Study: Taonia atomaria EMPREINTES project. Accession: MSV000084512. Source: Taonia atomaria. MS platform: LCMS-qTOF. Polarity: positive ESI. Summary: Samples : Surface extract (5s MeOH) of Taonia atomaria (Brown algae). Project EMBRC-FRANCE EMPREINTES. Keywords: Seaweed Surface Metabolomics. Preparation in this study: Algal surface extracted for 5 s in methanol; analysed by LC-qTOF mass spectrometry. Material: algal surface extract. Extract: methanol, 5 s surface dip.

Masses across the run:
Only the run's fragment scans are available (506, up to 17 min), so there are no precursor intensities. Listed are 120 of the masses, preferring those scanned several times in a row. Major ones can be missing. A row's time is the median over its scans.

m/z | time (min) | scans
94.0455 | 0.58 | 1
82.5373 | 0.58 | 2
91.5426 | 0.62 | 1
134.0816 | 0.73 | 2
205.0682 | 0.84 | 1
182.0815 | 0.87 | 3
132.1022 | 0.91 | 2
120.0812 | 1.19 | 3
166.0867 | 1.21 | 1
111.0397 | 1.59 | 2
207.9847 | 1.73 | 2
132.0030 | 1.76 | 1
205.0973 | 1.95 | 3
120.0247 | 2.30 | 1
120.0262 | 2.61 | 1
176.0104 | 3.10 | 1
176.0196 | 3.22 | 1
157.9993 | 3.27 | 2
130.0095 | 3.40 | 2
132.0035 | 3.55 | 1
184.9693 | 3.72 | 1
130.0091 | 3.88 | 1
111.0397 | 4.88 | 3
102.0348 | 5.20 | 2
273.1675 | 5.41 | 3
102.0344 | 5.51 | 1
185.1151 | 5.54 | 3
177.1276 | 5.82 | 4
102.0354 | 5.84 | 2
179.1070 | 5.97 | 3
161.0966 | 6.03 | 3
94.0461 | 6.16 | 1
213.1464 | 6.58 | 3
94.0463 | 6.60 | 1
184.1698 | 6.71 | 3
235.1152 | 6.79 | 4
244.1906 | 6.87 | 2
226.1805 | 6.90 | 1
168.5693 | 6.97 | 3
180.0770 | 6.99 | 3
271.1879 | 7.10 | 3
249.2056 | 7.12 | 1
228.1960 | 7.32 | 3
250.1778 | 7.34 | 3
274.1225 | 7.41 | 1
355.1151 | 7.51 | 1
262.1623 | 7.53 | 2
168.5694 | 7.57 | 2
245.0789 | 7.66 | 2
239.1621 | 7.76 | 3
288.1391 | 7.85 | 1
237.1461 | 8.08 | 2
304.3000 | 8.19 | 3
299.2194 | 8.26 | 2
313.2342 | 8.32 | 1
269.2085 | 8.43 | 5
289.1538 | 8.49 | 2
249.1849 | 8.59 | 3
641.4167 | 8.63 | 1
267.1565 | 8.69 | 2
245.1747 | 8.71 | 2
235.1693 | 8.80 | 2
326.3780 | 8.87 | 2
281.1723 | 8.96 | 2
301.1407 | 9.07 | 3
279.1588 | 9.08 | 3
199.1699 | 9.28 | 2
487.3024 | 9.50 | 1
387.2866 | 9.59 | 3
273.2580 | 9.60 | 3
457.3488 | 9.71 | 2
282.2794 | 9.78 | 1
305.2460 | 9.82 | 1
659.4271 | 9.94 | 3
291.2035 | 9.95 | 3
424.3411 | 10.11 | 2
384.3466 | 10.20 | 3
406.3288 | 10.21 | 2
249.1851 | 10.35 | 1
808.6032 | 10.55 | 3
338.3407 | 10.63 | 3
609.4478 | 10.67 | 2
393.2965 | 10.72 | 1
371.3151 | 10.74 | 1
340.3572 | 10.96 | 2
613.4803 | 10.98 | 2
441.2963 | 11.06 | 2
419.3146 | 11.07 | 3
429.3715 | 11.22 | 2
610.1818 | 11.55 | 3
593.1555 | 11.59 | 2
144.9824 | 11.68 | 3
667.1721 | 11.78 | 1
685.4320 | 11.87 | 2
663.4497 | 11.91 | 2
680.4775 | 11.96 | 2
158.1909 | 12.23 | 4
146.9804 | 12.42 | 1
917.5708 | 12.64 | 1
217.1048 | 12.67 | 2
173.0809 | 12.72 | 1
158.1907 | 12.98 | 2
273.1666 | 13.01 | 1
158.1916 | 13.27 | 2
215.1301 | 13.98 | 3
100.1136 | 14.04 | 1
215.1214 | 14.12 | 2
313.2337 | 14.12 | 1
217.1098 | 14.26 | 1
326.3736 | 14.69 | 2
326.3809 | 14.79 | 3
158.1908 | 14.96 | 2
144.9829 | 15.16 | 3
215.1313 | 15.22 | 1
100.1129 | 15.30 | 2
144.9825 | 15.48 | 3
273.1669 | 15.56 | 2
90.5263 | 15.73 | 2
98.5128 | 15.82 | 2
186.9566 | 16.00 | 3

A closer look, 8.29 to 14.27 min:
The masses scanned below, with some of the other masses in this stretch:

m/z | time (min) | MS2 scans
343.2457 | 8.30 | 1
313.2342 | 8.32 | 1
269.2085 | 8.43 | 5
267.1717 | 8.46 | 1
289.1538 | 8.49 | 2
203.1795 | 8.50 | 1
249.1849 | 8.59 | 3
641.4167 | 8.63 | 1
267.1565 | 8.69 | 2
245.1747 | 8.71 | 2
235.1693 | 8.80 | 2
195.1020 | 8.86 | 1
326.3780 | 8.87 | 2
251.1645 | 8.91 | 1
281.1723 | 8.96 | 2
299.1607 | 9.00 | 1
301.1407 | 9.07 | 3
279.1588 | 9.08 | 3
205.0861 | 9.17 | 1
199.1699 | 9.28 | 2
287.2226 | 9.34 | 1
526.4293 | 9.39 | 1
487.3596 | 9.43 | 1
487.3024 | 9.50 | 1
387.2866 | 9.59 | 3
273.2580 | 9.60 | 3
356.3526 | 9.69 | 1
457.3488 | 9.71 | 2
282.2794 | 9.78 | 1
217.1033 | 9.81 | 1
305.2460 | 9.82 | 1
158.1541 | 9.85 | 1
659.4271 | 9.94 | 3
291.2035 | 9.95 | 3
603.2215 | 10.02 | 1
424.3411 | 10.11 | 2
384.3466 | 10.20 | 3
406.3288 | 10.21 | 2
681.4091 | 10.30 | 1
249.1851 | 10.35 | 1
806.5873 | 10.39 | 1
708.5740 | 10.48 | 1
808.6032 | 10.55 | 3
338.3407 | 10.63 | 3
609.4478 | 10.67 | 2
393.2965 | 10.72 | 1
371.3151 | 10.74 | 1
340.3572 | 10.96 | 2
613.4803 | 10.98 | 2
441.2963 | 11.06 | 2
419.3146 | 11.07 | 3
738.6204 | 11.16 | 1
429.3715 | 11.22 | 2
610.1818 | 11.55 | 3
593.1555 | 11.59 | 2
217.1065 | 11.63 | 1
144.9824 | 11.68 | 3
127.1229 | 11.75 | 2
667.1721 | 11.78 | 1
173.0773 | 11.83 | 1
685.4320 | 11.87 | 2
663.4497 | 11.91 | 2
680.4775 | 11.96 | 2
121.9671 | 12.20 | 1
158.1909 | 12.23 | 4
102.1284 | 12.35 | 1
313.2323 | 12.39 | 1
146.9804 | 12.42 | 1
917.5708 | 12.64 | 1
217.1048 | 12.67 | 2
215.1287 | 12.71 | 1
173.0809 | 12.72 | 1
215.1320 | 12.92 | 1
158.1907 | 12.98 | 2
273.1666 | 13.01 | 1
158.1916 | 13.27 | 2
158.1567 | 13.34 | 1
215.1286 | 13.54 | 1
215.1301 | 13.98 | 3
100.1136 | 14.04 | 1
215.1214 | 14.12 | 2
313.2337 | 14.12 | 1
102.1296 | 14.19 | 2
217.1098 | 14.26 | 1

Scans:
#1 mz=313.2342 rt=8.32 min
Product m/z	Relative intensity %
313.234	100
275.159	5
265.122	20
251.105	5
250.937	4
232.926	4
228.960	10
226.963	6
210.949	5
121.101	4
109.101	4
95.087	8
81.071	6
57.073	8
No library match. No confident formula. Low-mass fragments fit 109.101 C8H13+, 95.087 C7H11+, 81.071 C6H9+.

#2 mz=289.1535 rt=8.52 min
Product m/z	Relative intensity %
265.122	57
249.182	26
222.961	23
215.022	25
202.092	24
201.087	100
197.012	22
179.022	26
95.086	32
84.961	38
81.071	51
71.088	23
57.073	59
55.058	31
The ion is C12H27NaO4P+. Another ion of the same compound would help confirm this. Much of the strong signal is not assigned to this ion.

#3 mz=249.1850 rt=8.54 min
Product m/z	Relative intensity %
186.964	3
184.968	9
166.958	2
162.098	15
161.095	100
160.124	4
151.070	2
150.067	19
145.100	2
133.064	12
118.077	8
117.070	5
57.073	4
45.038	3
C16H25O2+; most likely C16H24O2 as [M+H]+. No structure assigned.
Assigned peaks:
  m/z 117.070 C9H9+
  m/z 133.064 C9H9O+
  m/z 161.095 C11H13O+ loss of C5H12O

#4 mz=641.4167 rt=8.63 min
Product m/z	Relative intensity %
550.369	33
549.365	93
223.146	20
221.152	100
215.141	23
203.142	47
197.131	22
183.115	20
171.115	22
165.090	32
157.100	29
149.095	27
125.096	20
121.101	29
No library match. No confident formula. Low-mass fragments fit 121.101 C9H13+.

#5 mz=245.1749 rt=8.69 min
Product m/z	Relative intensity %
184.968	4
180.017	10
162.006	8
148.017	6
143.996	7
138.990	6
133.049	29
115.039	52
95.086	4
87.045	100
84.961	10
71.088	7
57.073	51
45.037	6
C13H25O4+; most likely C13H24O4 as [M+H]+. No structure assigned.
Assigned peaks:
  m/z 87.045 C4H7O2+
  m/z 95.086 C7H11+
  m/z 115.039 C5H7O3+
  m/z 133.049 C5H9O4+

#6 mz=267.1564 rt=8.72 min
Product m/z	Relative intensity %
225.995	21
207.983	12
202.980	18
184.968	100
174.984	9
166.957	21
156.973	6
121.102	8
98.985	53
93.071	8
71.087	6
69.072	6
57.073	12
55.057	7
Comes out with scan 5, and the two masses fit one molecule, C13H24O4, as [M+H]+ there and [M+Na]+ here. So this ion is probably C13H24NaO4+.

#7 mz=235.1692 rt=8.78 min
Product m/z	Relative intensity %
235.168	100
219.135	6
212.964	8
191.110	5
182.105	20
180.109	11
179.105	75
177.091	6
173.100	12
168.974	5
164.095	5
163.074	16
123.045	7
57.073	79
C15H23O2+; most likely C15H22O2 as [M+H]+. No structure assigned.

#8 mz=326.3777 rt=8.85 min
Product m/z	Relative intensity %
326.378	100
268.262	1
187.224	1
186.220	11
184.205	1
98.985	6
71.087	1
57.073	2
The ion is C22H48N+. This scan alone may not settle the call.

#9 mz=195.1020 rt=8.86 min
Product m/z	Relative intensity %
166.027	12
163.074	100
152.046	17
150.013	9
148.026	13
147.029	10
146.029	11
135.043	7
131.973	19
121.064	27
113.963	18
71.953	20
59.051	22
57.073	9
C11H15O3+; most likely C11H14O3 as [M+H]+. No structure assigned.

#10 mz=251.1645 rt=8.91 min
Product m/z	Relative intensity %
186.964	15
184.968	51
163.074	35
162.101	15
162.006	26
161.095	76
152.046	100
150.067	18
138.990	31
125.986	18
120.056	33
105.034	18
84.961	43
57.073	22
C15H23O3+; most likely C15H22O3 as [M+H]+. No structure assigned.

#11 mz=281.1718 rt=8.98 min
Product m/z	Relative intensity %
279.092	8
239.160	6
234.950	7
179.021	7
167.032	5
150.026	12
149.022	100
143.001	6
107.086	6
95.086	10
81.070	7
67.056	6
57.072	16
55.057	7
Ion formula probably C14H26NaO4+. Another ion of the same compound would help confirm this.

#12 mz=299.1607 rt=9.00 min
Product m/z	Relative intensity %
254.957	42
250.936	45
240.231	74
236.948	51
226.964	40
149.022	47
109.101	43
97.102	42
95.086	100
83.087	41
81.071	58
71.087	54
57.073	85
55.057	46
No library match. No confident formula. Low-mass fragments fit 109.101 C8H13+, 97.102 C7H13+, 95.086 C7H11+, 83.087 C6H11+.

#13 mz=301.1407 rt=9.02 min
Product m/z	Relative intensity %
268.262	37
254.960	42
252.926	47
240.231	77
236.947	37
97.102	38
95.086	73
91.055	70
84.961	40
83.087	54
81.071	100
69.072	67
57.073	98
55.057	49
Ion formula probably C16H22NaO4+. This scan alone may not settle the call. Much of the strong signal is not assigned to this ion.

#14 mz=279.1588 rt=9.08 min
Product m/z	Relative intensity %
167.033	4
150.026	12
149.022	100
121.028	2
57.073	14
[M+H]+ of C16H22O4; a weak lead is Dibutyl phthalate, CCCCOC(=O)c1ccccc1C(=O)OCCCC or something close to it. Class: Benzene and substituted derivatives.
Assigned peaks:
  m/z 149.022 C8H5O3+
  m/z 167.033 C8H7O4+

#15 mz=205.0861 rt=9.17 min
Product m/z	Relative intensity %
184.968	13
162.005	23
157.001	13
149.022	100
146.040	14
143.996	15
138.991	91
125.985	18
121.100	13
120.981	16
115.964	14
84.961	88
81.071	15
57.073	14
Ion formula probably C12H13O3+. Much of the strong signal is not assigned to this ion.

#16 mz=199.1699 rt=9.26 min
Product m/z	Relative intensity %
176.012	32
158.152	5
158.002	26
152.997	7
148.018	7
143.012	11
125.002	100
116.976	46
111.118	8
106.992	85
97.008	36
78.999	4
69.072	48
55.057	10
C12H23O2+; most likely C12H22O2 as [M+H]+. No structure assigned. Much of the strong signal is not assigned to this ion.

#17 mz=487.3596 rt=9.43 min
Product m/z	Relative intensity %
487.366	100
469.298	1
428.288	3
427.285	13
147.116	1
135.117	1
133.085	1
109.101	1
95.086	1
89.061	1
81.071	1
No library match. No confident formula. Low-mass fragments fit 135.117 C10H15+, 89.061 C4H9O2+.

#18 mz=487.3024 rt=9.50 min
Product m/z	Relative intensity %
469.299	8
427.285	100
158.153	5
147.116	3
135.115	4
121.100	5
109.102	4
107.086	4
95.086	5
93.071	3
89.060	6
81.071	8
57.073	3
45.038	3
C27H44NaO6+; most likely C27H44O6 as [M+Na]+. No structure assigned.
Assigned peaks:
  m/z 81.071 C6H9+
  m/z 95.086 C7H11+
  m/z 107.086 C8H11+
  m/z 109.102 C8H13+

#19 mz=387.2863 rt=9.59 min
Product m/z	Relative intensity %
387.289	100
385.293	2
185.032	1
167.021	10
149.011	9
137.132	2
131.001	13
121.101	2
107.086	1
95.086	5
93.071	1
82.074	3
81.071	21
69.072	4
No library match. No confident formula. Low-mass fragments fit 121.101 C9H13+, 107.086 C8H11+, 95.086 C7H11+, 93.071 C7H9+, 81.071 C6H9+.

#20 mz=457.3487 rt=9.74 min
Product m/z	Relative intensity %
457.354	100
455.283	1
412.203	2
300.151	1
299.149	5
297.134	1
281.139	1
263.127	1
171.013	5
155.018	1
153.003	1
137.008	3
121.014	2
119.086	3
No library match. No confident formula. Low-mass fragments fit 119.086 C9H11+.

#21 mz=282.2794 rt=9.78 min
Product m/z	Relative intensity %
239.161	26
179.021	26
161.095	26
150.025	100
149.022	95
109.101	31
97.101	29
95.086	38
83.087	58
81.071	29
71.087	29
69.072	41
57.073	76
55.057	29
Ion formula probably C18H36NO+. This scan alone may not settle the call. Much of the strong signal is not assigned to this ion.

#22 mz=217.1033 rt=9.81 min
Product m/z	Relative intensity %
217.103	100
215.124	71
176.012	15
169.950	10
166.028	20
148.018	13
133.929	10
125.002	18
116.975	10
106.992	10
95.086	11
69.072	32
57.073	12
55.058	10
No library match. No confident formula. Low-mass fragments fit 95.086 C7H11+.

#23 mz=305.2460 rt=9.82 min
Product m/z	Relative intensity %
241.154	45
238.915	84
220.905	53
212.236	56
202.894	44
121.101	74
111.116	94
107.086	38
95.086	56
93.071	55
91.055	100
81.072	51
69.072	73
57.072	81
The ion is C20H33O2+. This scan alone may not settle the call.

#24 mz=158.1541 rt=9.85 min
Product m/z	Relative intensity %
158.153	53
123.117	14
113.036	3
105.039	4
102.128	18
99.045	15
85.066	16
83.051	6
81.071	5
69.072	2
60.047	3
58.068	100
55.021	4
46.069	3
The ion is C9H20NO+. This scan alone may not settle the call. Much of the strong signal is not assigned to this ion.

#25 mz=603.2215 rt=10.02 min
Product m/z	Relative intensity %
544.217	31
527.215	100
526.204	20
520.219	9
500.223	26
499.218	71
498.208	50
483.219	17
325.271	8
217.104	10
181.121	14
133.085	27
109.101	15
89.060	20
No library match. No confident formula. Low-mass fragments fit 109.101 C8H13+, 89.060 C4H9O2+.

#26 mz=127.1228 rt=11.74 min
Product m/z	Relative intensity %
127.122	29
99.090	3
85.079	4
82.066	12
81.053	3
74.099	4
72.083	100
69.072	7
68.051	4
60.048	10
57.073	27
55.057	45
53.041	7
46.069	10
Ion formula probably C7H15N2+. This scan alone may not settle the call. Much of the strong signal is not assigned to this ion.

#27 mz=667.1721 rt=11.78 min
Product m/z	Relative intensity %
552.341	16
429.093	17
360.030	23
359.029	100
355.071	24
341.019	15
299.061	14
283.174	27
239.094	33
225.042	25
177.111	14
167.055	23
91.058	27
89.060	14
Likely siloxane background ion. This scan alone may not settle the call.

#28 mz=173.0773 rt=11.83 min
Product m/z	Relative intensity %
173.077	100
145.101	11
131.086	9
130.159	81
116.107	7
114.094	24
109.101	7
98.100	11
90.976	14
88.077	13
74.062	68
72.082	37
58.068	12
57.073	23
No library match. No confident formula. Low-mass fragments fit 88.077 C4H10NO+.

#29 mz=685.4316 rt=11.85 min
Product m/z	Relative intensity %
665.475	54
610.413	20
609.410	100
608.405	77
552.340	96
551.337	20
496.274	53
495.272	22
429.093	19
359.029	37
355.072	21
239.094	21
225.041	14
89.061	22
Ion formula probably C42H63NaO4P+. Another ion of the same compound would help confirm this.

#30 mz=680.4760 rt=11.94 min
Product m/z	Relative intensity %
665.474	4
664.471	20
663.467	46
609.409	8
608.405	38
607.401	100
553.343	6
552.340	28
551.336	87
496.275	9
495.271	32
Ion formula probably C42H67NO4P+. This scan alone may not settle the call. Much of the strong signal is not assigned to this ion.

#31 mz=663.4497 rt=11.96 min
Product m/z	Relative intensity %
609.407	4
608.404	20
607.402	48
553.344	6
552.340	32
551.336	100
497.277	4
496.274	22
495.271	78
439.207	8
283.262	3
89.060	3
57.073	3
Ion formula probably C42H64O4P+. Another ion of the same compound would help confirm this. Much of the strong signal is not assigned to this ion.

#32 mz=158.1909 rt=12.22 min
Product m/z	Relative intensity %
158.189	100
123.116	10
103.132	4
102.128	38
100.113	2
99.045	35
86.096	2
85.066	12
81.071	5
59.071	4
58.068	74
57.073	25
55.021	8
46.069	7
The ion is C10H24N+. This scan alone may not settle the call.

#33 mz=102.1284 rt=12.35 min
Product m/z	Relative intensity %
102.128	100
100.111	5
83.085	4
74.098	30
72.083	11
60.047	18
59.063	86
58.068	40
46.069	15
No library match. No confident formula. Precursor loses C2H4 to 74.098. Low-mass fragments fit 100.111 C6H14N+.

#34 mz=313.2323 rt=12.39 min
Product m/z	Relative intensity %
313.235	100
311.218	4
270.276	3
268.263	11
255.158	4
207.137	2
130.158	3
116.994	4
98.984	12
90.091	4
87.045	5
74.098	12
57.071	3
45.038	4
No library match. No confident formula. Low-mass fragments fit 130.158 C8H20N+, 90.091 C4H12NO+.

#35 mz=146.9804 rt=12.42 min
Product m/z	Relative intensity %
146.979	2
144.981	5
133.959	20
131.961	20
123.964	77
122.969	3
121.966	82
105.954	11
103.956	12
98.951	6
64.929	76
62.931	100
Likely inorganic or metal-containing ion.

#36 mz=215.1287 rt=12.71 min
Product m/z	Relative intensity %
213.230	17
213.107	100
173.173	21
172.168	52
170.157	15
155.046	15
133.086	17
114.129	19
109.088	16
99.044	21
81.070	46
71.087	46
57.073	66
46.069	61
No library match. No confident formula. Low-mass fragments fit 81.070 C6H9+, 71.087 C5H11+.

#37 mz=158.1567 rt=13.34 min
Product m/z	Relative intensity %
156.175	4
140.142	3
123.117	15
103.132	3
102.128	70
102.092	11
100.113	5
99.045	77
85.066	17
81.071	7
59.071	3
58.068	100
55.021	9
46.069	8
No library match. No confident formula. Low-mass fragments fit 85.066 C5H9O+.

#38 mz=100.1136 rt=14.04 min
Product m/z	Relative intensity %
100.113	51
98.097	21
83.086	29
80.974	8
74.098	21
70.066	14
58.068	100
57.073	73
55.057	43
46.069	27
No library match. No confident formula. Precursor loses C3H6 to 58.068, C2H7N to 55.057. Low-mass fragments fit 98.097 C6H12N+, 83.086 C6H11+, 70.066 C4H8N+.

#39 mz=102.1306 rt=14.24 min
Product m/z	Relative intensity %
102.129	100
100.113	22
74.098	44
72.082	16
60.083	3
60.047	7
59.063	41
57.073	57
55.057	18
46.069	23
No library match. No confident formula. Precursor loses C2H7N to 57.073, C4H8 to 46.069.

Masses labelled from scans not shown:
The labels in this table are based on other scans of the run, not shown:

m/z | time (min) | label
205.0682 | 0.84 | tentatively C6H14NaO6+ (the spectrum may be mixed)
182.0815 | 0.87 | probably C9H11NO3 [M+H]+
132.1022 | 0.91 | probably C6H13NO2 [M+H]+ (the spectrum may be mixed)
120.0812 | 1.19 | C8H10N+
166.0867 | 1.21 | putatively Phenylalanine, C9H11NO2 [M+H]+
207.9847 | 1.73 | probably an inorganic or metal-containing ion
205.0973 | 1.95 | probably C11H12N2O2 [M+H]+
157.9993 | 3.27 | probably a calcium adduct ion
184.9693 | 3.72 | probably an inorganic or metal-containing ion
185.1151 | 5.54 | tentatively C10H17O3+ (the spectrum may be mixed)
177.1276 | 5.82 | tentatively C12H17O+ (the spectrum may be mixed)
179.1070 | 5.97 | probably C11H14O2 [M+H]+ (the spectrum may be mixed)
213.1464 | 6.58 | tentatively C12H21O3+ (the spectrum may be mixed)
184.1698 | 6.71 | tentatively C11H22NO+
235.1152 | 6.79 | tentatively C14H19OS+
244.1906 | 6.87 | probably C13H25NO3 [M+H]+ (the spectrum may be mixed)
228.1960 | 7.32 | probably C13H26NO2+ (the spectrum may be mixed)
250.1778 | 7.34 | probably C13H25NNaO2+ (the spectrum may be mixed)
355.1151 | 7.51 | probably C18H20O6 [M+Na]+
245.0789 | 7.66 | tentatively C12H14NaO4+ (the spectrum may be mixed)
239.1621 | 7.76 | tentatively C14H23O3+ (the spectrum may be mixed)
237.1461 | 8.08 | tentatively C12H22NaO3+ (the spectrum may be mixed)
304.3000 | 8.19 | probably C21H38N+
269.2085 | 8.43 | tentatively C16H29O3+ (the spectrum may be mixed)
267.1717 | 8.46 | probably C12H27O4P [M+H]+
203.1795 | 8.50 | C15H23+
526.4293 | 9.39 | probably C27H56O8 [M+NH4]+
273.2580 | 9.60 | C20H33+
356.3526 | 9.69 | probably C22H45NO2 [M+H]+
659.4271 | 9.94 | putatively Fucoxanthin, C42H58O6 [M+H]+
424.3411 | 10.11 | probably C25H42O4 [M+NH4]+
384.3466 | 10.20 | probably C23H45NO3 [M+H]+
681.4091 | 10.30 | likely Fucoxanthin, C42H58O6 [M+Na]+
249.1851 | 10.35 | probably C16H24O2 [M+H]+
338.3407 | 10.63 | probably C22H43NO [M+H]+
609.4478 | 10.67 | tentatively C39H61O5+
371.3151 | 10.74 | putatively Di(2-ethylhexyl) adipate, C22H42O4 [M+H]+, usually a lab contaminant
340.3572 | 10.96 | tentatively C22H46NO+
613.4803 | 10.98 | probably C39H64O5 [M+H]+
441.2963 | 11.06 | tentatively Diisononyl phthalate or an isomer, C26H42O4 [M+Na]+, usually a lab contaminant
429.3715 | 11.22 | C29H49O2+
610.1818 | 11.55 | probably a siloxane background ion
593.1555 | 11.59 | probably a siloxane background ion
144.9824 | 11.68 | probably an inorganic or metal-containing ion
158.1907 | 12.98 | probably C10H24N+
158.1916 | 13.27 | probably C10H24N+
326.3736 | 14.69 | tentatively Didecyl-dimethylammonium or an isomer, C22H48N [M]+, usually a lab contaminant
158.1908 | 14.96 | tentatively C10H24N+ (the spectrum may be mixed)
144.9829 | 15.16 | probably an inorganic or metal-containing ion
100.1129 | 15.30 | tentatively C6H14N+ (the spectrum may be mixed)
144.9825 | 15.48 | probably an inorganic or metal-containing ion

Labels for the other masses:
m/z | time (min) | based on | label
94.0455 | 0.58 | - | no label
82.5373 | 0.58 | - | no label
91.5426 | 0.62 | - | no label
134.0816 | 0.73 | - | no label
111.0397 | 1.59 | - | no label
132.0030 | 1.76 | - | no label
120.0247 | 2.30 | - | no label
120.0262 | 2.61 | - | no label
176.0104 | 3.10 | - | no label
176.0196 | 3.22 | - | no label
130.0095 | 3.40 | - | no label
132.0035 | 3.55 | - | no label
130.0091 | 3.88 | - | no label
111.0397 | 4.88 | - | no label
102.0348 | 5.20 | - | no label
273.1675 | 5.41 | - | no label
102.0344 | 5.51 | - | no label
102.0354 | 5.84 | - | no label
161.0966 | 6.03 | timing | probably [M+H-H2O]+ of the molecule that gives 179.1070 (C11H14O2)
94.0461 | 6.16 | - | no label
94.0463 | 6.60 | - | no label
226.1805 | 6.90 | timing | probably [M+H-H2O]+ of the molecule that gives 244.1906 (C13H25NO3)
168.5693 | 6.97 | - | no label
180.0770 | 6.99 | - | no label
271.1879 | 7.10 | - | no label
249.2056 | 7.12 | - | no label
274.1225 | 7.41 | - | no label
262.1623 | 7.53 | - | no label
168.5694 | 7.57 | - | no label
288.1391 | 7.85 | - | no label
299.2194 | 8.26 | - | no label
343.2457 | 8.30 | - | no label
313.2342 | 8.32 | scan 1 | no label
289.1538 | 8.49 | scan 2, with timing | probably [M+Na]+ of the molecule that gives 267.1717 (C12H27O4P)
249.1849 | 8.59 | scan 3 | probably C16H24O2 [M+H]+
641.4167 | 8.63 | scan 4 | no label
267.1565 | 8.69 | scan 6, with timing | probably [M+Na]+ of the molecule that gives 245.1747 (C13H24O4)
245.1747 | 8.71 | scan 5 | probably C13H24O4 [M+H]+
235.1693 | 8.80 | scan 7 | probably C15H22O2 [M+H]+
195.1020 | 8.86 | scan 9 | probably C11H14O3 [M+H]+
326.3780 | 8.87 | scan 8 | probably C22H48N+
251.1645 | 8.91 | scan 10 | probably C15H22O3 [M+H]+
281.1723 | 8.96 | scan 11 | tentatively C14H26NaO4+
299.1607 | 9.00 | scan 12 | no label
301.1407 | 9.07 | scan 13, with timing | probably [M+Na]+ of the molecule that gives 279.1588 (tentatively Dibutyl phthalate or an isomer), usually a lab contaminant
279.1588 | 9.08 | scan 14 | tentatively Dibutyl phthalate or an isomer, C16H22O4 [M+H]+, usually a lab contaminant
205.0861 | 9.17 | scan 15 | tentatively C12H13O3+ (the spectrum may be mixed)
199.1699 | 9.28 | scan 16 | probably C12H22O2 [M+H]+ (the spectrum may be mixed)
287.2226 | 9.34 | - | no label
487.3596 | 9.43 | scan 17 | no label
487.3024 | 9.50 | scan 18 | probably C27H44O6 [M+Na]+
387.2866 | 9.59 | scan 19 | no label
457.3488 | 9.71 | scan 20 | no label
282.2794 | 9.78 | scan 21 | tentatively C18H36NO+ (the spectrum may be mixed)
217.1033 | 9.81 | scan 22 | no label
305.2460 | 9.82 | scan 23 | probably C20H33O2+
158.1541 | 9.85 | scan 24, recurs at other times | probably C9H20NO+ (the spectrum may be mixed) (perhaps background, or a peak's tail)
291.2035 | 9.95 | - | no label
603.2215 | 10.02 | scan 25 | no label
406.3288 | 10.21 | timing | probably [M+Na]+ of the molecule that gives 384.3466 (C23H45NO3)
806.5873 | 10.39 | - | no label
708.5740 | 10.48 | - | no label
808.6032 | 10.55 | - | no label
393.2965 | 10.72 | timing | probably [M+Na]+ of the molecule that gives 371.3151 (putatively Di(2-ethylhexyl) adipate), usually a lab contaminant
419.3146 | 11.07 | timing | probably [M+H]+ of the molecule that gives 441.2963 (tentatively Diisononyl phthalate or an isomer), usually a lab contaminant
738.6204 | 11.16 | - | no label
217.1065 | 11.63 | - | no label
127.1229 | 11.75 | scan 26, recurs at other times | tentatively C7H15N2+ (the spectrum may be mixed) (perhaps background, or a peak's tail)
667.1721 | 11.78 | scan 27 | probably a siloxane background ion
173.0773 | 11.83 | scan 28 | no label
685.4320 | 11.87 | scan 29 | tentatively C42H63NaO4P+
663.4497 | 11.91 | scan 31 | tentatively C42H64O4P+ (the spectrum may be mixed)
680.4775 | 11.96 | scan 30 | tentatively C42H67NO4P+ (the spectrum may be mixed)
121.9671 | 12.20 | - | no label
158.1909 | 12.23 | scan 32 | probably C10H24N+
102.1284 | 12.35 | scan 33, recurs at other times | no label (perhaps background, or a peak's tail)
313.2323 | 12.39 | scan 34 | no label
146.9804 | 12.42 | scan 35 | probably an inorganic or metal-containing ion
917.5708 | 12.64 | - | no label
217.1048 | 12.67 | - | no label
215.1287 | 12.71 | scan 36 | no label
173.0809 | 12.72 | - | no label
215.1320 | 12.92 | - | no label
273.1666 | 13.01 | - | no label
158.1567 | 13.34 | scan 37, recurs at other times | no label (perhaps background, or a peak's tail)
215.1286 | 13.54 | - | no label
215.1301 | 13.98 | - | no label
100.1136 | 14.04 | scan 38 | no label
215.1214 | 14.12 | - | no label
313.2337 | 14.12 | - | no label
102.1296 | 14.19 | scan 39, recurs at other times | no label (perhaps background, or a peak's tail)
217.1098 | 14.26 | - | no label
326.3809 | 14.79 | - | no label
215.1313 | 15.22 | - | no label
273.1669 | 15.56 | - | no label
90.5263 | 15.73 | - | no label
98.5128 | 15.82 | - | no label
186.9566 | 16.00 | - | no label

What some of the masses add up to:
- At 5.97 min, 2 masses probably come from one molecule, C11H14O2: 179.1070 [M+H]+ and 161.0966 [M+H-H2O]+.
- At 6.87 min, 2 masses probably come from one molecule, C13H25NO3: 244.1906 [M+H]+ and 226.1805 [M+H-H2O]+.
- At 8.46 min, 2 masses probably come from one molecule, C12H27O4P: 267.1717 [M+H]+ and 289.1538 [M+Na]+.
- At 8.71 min, 2 masses probably come from one molecule, C13H24O4: 245.1747 [M+H]+ and 267.1565 [M+Na]+.
- At 9.08 min, 2 masses probably come from one molecule, tentatively Dibutyl phthalate or an isomer (C16H22O4), usually a lab contaminant: 279.1588 [M+H]+ and 301.1407 [M+Na]+.
- At 10.20 min, 2 masses probably come from one molecule, C23H45NO3: 384.3466 [M+H]+ and 406.3288 [M+Na]+.
- At 10.74 min, 2 masses probably come from one molecule, putatively Di(2-ethylhexyl) adipate (C22H42O4), usually a lab contaminant: 371.3151 [M+H]+ and 393.2965 [M+Na]+.
- At 11.06 min, 2 masses probably come from one molecule, tentatively Diisononyl phthalate or an isomer (C26H42O4), usually a lab contaminant: 441.2963 [M+Na]+ and 419.3146 [M+H]+.